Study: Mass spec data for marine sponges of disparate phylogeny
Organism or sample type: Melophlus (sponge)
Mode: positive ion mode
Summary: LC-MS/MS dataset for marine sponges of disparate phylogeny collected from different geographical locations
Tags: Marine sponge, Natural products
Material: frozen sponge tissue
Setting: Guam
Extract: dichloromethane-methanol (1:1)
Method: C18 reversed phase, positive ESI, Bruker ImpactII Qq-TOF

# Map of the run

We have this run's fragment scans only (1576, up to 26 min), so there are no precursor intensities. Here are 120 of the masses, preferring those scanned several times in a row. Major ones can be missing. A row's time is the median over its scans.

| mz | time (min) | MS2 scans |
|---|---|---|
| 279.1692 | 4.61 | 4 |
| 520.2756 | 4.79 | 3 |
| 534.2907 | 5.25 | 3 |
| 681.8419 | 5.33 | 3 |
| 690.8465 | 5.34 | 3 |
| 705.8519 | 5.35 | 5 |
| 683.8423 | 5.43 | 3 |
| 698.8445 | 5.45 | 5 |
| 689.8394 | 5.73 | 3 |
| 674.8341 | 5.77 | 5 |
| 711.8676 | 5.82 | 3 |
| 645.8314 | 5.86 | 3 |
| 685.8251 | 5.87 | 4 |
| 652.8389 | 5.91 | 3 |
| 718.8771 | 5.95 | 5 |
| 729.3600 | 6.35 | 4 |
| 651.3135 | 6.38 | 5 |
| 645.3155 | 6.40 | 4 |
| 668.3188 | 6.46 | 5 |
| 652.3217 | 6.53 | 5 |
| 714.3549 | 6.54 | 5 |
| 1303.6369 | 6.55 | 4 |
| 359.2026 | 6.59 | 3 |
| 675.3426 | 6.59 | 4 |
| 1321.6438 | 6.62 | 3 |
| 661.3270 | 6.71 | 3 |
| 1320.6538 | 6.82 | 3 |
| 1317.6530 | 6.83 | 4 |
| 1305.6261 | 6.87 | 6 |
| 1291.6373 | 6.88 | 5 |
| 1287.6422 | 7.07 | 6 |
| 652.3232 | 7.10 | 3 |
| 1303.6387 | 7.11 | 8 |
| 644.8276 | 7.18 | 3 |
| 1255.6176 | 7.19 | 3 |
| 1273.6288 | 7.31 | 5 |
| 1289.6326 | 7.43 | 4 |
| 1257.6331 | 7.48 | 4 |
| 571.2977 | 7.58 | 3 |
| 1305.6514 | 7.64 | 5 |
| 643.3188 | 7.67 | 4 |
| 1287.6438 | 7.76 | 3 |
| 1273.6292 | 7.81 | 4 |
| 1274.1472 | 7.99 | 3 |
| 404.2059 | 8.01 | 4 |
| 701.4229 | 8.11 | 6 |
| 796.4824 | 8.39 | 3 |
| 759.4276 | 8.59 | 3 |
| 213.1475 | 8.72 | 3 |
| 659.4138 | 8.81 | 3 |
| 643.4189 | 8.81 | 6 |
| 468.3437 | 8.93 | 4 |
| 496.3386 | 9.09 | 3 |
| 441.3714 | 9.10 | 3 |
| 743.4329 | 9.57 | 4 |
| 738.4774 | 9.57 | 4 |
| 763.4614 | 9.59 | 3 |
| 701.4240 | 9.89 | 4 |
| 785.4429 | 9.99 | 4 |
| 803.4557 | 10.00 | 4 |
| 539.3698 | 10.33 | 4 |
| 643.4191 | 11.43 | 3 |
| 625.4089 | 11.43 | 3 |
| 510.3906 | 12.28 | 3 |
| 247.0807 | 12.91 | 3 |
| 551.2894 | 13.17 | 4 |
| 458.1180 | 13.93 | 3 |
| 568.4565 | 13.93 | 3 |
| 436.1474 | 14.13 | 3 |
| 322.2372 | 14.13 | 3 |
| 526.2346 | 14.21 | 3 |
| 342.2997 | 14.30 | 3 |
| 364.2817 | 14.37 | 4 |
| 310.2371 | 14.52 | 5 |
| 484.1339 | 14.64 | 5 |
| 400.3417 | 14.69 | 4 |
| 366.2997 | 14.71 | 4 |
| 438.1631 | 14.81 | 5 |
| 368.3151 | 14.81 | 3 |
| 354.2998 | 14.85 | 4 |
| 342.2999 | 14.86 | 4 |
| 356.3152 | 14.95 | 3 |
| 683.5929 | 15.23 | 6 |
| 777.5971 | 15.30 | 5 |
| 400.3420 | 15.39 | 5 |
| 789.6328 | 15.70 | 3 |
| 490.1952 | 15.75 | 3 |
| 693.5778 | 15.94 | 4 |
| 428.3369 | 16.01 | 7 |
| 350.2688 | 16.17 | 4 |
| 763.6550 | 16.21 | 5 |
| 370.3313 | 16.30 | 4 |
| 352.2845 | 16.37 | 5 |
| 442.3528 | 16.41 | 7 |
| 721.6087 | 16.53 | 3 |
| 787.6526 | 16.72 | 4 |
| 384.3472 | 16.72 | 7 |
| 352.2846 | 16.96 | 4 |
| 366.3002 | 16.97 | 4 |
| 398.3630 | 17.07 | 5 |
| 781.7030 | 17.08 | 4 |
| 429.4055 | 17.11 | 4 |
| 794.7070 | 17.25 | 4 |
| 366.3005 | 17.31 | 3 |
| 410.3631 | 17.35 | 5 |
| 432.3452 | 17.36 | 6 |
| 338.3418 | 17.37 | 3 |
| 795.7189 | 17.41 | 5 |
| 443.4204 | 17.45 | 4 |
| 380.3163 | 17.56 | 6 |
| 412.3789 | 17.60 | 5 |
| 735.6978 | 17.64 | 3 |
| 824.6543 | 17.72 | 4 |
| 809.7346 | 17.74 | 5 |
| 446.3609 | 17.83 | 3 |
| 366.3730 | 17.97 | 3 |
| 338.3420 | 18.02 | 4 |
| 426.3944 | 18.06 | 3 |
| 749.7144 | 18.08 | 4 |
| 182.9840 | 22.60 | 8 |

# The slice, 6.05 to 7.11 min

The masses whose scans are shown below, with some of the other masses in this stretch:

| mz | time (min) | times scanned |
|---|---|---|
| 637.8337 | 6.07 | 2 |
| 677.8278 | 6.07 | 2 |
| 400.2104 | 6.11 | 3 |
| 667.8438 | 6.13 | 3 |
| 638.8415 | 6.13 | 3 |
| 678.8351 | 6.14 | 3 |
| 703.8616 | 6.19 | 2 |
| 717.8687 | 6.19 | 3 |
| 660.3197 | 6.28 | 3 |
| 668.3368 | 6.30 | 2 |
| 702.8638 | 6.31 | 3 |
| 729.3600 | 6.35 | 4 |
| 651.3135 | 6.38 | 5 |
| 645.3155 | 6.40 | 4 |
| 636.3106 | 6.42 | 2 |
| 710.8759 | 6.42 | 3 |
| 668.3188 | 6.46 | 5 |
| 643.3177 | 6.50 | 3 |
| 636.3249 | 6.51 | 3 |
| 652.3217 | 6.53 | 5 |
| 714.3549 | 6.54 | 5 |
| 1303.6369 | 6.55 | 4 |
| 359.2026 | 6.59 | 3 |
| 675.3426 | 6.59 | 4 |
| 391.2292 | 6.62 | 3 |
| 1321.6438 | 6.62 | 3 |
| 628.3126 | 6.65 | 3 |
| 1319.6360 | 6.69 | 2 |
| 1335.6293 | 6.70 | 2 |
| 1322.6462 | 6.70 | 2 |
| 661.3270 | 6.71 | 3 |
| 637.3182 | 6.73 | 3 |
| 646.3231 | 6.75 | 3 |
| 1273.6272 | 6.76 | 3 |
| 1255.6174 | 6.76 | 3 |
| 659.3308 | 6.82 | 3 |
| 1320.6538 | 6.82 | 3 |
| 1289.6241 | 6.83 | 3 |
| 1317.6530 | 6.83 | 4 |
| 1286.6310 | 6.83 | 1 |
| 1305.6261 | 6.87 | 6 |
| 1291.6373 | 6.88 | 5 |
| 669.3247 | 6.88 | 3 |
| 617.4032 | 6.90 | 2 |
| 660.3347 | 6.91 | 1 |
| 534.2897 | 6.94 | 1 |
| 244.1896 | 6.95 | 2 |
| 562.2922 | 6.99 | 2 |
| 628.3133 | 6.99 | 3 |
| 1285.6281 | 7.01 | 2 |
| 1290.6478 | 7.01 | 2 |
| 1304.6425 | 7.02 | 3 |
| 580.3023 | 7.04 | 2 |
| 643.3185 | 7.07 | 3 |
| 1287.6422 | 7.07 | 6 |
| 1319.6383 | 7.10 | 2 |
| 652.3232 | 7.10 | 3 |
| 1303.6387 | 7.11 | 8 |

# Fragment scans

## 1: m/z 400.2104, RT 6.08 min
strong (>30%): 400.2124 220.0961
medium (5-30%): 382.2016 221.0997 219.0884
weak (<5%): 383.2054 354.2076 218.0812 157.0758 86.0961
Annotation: Level 4: C23H29NO5 | [M+H]+.
Annotated peaks:
  86.0961 C5H12N+
  218.0812 C12H12NO3+
  219.0884 C12H13NO3+•
  220.0961 C12H14NO3+
  354.2076 C22H28NO3+
  382.2016 C23H28NO4+
  400.2124 precursor

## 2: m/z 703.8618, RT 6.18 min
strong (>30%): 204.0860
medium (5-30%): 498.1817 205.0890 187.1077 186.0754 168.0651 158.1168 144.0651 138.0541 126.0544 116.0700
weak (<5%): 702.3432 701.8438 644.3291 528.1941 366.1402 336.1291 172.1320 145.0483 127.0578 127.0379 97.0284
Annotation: By mass alone: 144.0651 C6H10NO3+, 116.0700 C5H10NO2+. No formula scored well. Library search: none.

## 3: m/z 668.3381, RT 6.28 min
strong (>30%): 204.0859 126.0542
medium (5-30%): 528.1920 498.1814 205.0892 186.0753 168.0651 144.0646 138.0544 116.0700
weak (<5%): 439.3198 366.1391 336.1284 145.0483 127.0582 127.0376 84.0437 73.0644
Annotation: By mass alone: 144.0646 C6H10NO3+, 116.0700 C5H10NO2+. No formula scored well. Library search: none.

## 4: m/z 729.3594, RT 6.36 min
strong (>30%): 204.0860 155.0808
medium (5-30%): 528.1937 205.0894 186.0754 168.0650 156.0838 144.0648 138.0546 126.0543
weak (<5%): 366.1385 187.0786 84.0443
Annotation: Ion formula probably C31H57N2O17+.
Annotated peaks:
  126.0543 C6H8NO2+
  138.0546 C7H8NO2+
  144.0648 C6H10NO3+
  155.0808 C7H11N2O2+
  168.0650 C8H10NO3+
  186.0754 C8H12NO4+
  204.0860 C8H14NO5+
  528.1937 C20H34NO15+

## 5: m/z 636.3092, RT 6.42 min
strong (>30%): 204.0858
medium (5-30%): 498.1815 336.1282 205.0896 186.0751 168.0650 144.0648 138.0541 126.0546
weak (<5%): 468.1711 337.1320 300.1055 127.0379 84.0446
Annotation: Ion formula probably C31H46N3O11+.
Annotated peaks:
  126.0546 C6H8NO2+
  138.0541 C7H8NO2+
  144.0648 C6H10NO3+
  168.0650 C8H10NO3+
  186.0751 C8H12NO4+
  204.0858 C8H14NO5+
  336.1282 C13H22NO9+

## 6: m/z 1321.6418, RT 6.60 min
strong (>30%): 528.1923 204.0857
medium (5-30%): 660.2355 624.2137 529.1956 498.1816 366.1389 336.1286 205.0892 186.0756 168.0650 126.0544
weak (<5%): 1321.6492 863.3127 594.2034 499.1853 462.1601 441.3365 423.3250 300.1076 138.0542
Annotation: Composition C62H99N2O28+; not identified further. Likely class: Steroids and steroid derivatives. What was isolated is the M+2 isotope of that ion.

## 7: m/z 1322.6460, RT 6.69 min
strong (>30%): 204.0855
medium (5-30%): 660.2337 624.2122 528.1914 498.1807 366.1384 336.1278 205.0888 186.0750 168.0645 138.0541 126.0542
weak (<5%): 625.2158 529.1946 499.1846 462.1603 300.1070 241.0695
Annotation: Composition C62H101N2O28+; not identified further. Likely class: Steroids and steroid derivatives. What was isolated is the M+1 isotope of that ion.

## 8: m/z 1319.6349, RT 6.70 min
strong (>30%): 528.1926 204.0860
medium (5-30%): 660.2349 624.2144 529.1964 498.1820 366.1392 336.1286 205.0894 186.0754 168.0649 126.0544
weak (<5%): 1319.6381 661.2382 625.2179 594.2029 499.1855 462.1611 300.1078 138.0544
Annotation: Composition C62H99N2O28+; not identified further. Likely class: Steroids and steroid derivatives.
Annotated peaks:
  126.0544 C6H8NO2+
  138.0544 C7H8NO2+
  168.0649 C8H10NO3+
  186.0754 C8H12NO4+
  204.0860 C8H14NO5+
  300.1078 C13H18NO7+
  336.1286 C13H22NO9+
  366.1392 C14H24NO10+
  462.1611 C19H28NO12+
  1319.6381 precursor

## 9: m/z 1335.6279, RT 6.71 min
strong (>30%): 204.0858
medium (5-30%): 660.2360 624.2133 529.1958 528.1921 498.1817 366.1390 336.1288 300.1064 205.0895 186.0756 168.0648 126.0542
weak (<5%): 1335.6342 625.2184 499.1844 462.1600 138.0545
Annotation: Composition C62H99N2O29+; not identified further. Likely class: Steroids and steroid derivatives.
Annotated peaks:
  126.0542 C6H8NO2+
  138.0545 C7H8NO2+
  168.0648 C8H10NO3+
  186.0756 C8H12NO4+
  204.0858 C8H14NO5+
  300.1064 C13H18NO7+
  336.1288 C13H22NO9+
  366.1390 C14H24NO10+
  462.1600 C19H28NO12+
  1335.6342 precursor

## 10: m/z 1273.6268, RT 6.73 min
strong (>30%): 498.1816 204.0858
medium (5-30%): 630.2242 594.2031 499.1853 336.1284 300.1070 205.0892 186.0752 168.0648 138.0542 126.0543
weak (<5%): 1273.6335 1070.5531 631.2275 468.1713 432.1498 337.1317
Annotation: Composition C61H97N2O26+; not identified further.
Annotated peaks:
  126.0543 C6H8NO2+
  138.0542 C7H8NO2+
  168.0648 C8H10NO3+
  186.0752 C8H12NO4+
  204.0858 C8H14NO5+
  300.1070 C13H18NO7+
  336.1284 C13H22NO9+
  1273.6335 precursor

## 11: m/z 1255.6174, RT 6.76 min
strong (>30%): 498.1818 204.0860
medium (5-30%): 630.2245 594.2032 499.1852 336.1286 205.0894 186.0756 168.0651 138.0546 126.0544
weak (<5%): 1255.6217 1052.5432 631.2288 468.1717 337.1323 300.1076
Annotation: [M+H-H2O]+ of C61H96N2O26; a weak lead is Sarasinoside M2, CC(=O)NC1C(OC2COC(OC3CCC4(C)C5=CCC6(C)C(=C(CCC4C3(C)C)O5)CCC6C(C)CC(=O)C=C(C)C)C(OC3OC(COC4OCC(O)C(O)C4OC4OC(CO)C(O)C(O)C4O)C(O)C(O)C3NC(C)=O)C2O)OC(CO)C(O)C1O or something close to it.
Annotated peaks:
  126.0544 C6H8NO2+
  138.0546 C7H8NO2+
  168.0651 C8H10NO3+
  186.0756 C8H12NO4+
  204.0860 C8H14NO5+
  336.1286 C13H22NO9+
  1255.6217 precursor

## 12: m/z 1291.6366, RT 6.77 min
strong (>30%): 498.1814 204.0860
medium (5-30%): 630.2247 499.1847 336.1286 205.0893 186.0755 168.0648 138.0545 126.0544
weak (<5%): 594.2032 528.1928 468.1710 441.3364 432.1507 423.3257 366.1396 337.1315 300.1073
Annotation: Ion formula probably C61H97N2O27+. What was isolated is the M+2 isotope of that ion.

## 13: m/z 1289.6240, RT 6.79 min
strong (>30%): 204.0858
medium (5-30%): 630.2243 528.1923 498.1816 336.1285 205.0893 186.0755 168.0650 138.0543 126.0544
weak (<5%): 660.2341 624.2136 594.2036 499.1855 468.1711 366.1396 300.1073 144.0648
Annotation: Composition C61H97N2O27+; not identified further.
Annotated peaks:
  126.0544 C6H8NO2+
  138.0543 C7H8NO2+
  168.0650 C8H10NO3+
  186.0755 C8H12NO4+
  204.0858 C8H14NO5+
  300.1073 C13H18NO7+
  336.1285 C13H22NO9+
  366.1396 C14H24NO10+

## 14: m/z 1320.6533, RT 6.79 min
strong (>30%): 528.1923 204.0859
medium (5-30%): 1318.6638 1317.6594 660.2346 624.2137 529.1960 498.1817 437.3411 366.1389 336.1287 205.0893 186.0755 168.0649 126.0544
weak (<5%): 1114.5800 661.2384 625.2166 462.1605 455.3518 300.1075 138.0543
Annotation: Ion formula probably C63H102NO28+.
Annotated peaks:
  126.0544 C6H8NO2+
  138.0543 C7H8NO2+
  168.0649 C8H10NO3+
  186.0755 C8H12NO4+
  204.0859 C8H14NO5+
  300.1075 C13H18NO7+
  336.1287 C13H22NO9+
  366.1389 C14H24NO10+
  437.3411 C30H45O2+
  455.3518 C30H47O3+
  462.1605 C19H28NO12+

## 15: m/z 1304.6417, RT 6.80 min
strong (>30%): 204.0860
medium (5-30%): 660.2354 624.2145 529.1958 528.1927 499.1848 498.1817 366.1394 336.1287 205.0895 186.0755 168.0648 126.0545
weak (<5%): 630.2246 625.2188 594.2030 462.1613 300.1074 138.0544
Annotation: [M+H]+ of C62H98N2O27; a weak lead is Sarasinoside M, CC(=O)NC1C(OC2COC(OC3CCC4(C)C5=CCC6(C)C(=C(CCC4C3(C)C)O5)CCC6C(C)CC(=O)C=C(C)C)C(OC3OC(COC4OC(CO)C(O)C(O)C4OC4OC(CO)C(O)C(O)C4O)C(O)C(O)C3NC(C)=O)C2O)OC(CO)C(O)C1O or something close to it. What was isolated is the M+1 isotope of that ion.

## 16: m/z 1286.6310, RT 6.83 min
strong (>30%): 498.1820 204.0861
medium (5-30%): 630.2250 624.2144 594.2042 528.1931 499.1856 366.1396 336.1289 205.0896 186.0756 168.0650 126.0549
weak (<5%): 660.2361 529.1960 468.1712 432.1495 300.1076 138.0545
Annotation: [M+H-H2O]+ of C62H98N2O27; a weak lead is Sarasinoside M, CC(=O)NC1C(OC2COC(OC3CCC4(C)C5=CCC6(C)C(=C(CCC4C3(C)C)O5)CCC6C(C)CC(=O)C=C(C)C)C(OC3OC(COC4OC(CO)C(O)C(O)C4OC4OC(CO)C(O)C(O)C4O)C(O)C(O)C3NC(C)=O)C2O)OC(CO)C(O)C1O or something close to it. What was isolated is the M+1 isotope of that ion.

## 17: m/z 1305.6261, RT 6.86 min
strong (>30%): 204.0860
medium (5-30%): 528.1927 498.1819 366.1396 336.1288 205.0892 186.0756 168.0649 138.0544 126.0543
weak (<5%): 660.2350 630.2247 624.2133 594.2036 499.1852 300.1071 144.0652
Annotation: Ion formula probably C62H99N2O27+. What was isolated is the M+2 isotope of that ion.

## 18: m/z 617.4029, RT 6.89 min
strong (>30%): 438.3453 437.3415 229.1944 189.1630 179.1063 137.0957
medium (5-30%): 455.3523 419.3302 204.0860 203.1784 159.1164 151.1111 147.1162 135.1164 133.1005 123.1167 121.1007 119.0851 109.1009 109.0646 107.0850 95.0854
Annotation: Ion formula probably C36H57O8+.
Annotated peaks:
  95.0854 C7H11+
  107.0850 C8H11+
  109.0646 C7H9O+
  109.1009 C8H13+
  119.0851 C9H11+
  121.1007 C9H13+
  123.1167 C9H15+
  133.1005 C10H13+
  135.1164 C10H15+
  137.0957 C9H13O+
  147.1162 C11H15+
  151.1111 C10H15O+
  159.1164 C12H15+
  179.1063 C11H15O2+
  189.1630 C14H21+
  203.1784 C15H23+
  229.1944 C17H25+
  419.3302 C30H43O+
  437.3415 C30H45O2+
  455.3523 C30H47O3+

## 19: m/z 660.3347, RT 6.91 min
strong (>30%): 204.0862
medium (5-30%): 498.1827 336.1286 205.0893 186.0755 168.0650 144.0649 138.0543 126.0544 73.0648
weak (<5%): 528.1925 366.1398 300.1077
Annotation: By mass alone: 144.0649 C6H10NO3+. Ranked ion formulas (unconfirmed): C28H55NO14P+, score 0.10. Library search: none.

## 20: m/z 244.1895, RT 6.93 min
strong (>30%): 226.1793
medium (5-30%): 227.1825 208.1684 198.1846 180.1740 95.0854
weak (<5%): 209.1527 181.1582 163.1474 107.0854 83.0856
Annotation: Likely formula C13H25NO3 ([M+H]+, ion C13H26NO3+).
Annotated peaks:
  83.0856 C6H11+
  95.0854 C7H11+
  107.0854 C8H11+
  163.1474 C12H19+
  180.1740 C12H22N+
  181.1582 C12H21O+
  198.1846 C12H24NO+
  208.1684 C13H22NO+
  226.1793 C13H24NO2+

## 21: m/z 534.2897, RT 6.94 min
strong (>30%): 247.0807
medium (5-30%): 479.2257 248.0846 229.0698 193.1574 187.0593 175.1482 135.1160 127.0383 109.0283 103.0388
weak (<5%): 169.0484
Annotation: Ion formula probably C25H44NO11+.
Annotated peaks:
  103.0388 C4H7O3+
  109.0283 C6H5O2+
  127.0383 C6H7O3+
  135.1160 C10H15+
  169.0484 C8H9O4+
  175.1482 C13H19+
  187.0593 C8H11O5+
  193.1574 C13H21O+
  229.0698 C10H13O6+
  247.0807 C10H15O7+

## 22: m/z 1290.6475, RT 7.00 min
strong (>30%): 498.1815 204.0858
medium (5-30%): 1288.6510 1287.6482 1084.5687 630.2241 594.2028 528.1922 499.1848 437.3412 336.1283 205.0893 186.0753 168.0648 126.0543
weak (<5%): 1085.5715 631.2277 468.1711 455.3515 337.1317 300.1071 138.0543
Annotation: Composition C62H100NO27+; not identified further. This ion alone may not settle the call.
Annotated peaks:
  126.0543 C6H8NO2+
  138.0543 C7H8NO2+
  168.0648 C8H10NO3+
  186.0753 C8H12NO4+
  204.0858 C8H14NO5+
  300.1071 C13H18NO7+
  336.1283 C13H22NO9+
  437.3412 C30H45O2+
  455.3515 C30H47O3+

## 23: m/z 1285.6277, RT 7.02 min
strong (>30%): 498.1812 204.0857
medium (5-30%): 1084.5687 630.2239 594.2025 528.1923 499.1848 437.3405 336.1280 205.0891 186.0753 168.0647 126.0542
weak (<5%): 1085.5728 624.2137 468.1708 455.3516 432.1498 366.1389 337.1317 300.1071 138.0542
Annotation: [M+H-H2O]+ of C62H98N2O27; a weak lead is Sarasinoside M, CC(=O)NC1C(OC2COC(OC3CCC4(C)C5=CCC6(C)C(=C(CCC4C3(C)C)O5)CCC6C(C)CC(=O)C=C(C)C)C(OC3OC(COC4OC(CO)C(O)C(O)C4OC4OC(CO)C(O)C(O)C4O)C(O)C(O)C3NC(C)=O)C2O)OC(CO)C(O)C1O or something close to it.
Annotated peaks:
  126.0542 C6H8NO2+
  168.0647 C8H10NO3+
  186.0753 C8H12NO4+
  204.0857 C8H14NO5+
  300.1071 C13H18NO7+
  336.1280 C13H22NO9+
  366.1389 C14H24NO10+
  437.3405 C30H45O2+
  455.3516 C30H47O3+

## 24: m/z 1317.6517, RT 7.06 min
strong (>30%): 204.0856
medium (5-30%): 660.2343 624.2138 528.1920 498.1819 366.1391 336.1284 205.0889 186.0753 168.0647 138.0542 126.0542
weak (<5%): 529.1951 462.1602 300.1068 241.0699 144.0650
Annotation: Likely Sarasinoside H2/I2, COC1CC(C(C)CC(=O)C=C(C)C)C2(C)CCC3(O)C(=C12)CCC1C(C)(C)C(OC2OCC(OC4OC(CO)C(O)C(O)C4NC(C)=O)C(O)C2OC2OC(COC4OC(CO)C(O)C(O)C4OC4OC(CO)C(O)C(O)C4O)C(O)C(O)C2NC(C)=O)CCC13C or a close isomer (C63H102N2O28, [M+H-H2O]+). Likely class: Steroids and steroid derivatives.
Annotated peaks:
  126.0542 C6H8NO2+
  138.0542 C7H8NO2+
  168.0647 C8H10NO3+
  186.0753 C8H12NO4+
  204.0856 C8H14NO5+
  300.1068 C13H18NO7+
  336.1284 C13H22NO9+
  366.1391 C14H24NO10+
Structure candidates for C63H102N2O28 [M+H-H2O]+, most likely first:
  Sarasinoside H2/I2, COC1CC(C(C)CC(=O)C=C(C)C)C2(C)CCC3(O)C(=C12)CCC1C(C)(C)C(OC2OCC(OC4OC(CO)C(O)C(O)C4NC(C)=O)C(O)C2OC2OC(COC4OC(CO)C(O)C(O)C4OC4OC(CO)C(O)C(O)C4O)C(O)C(O)C2NC(C)=O)CCC13C (11%)
  not listed (89%)

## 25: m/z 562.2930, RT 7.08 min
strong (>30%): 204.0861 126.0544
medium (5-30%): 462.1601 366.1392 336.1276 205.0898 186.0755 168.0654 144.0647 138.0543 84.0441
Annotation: By mass alone: 144.0647 C6H10NO3+, 84.0441 C4H6NO+. No formula scored well. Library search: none.

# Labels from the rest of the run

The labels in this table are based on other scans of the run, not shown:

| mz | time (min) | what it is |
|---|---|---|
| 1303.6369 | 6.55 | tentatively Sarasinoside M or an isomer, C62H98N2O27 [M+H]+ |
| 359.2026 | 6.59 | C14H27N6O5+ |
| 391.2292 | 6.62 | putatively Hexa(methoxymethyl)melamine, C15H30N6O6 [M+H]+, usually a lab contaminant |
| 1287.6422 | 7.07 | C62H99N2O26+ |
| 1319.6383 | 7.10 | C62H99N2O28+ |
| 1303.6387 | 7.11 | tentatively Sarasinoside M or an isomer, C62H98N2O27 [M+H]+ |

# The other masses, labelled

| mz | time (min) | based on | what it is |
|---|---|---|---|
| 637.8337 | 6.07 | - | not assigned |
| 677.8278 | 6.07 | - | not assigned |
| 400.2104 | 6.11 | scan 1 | probably C23H29NO5 [M+H]+ |
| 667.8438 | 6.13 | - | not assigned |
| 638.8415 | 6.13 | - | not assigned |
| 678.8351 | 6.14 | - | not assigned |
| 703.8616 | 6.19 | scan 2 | not assigned |
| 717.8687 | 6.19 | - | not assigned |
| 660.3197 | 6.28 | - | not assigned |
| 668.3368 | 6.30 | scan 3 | not assigned |
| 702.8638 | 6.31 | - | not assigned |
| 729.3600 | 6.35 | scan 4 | tentatively C31H57N2O17+ |
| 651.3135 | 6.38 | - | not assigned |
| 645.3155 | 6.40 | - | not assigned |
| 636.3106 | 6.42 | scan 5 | tentatively C31H46N3O11+ |
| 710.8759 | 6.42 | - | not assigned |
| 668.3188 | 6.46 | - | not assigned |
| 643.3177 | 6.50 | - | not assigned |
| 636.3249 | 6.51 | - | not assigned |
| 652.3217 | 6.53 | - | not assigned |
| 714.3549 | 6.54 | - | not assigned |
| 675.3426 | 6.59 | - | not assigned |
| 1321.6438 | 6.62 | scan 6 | perhaps an isotope peak of C62H99N2O28+ |
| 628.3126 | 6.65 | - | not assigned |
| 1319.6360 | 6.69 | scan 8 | C62H99N2O28+ |
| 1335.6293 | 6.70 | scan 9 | C62H99N2O29+ |
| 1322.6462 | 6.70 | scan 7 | perhaps an isotope peak of C62H101N2O28+ |
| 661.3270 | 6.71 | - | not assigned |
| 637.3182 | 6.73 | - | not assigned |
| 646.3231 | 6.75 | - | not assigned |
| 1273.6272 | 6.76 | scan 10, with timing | probably [M+H]+ of the molecule that gives 1255.6174 (tentatively Sarasinoside M2 or an isomer) |
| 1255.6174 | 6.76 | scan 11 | tentatively Sarasinoside M2 or an isomer, C61H96N2O26 [M+H-H2O]+ |
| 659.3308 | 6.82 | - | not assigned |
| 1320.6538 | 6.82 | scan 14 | tentatively C63H102NO28+ |
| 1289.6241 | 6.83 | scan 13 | C61H97N2O27+ |
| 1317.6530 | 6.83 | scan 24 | likely Sarasinoside H2/I2 or an isomer, C63H102N2O28 [M+H-H2O]+ |
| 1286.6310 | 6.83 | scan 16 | perhaps an isotope peak of C62H97N2O26+ |
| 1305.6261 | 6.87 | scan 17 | perhaps an isotope peak of C62H99N2O27+ |
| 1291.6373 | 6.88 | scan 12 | perhaps an isotope peak of C61H97N2O27+ |
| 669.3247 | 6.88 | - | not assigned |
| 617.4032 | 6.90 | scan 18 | tentatively C36H57O8+ |
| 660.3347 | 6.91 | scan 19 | not assigned |
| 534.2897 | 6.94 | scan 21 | tentatively C25H44NO11+ |
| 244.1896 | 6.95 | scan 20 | probably C13H25NO3 [M+H]+ |
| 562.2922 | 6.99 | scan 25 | not assigned |
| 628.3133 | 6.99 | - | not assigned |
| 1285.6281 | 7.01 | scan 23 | tentatively Sarasinoside M or an isomer, C62H98N2O27 [M+H-H2O]+ |
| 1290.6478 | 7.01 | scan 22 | probably C62H100NO27+ |
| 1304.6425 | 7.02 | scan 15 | perhaps an isotope peak of C62H99N2O27+ |
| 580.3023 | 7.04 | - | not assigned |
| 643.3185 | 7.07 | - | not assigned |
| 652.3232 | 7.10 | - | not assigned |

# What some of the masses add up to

- At 6.76 min, 2 masses probably come from one molecule, tentatively Sarasinoside M2 or an isomer (C61H96N2O26): 1255.6174 [M+H-H2O]+ and 1273.6272 [M+H]+.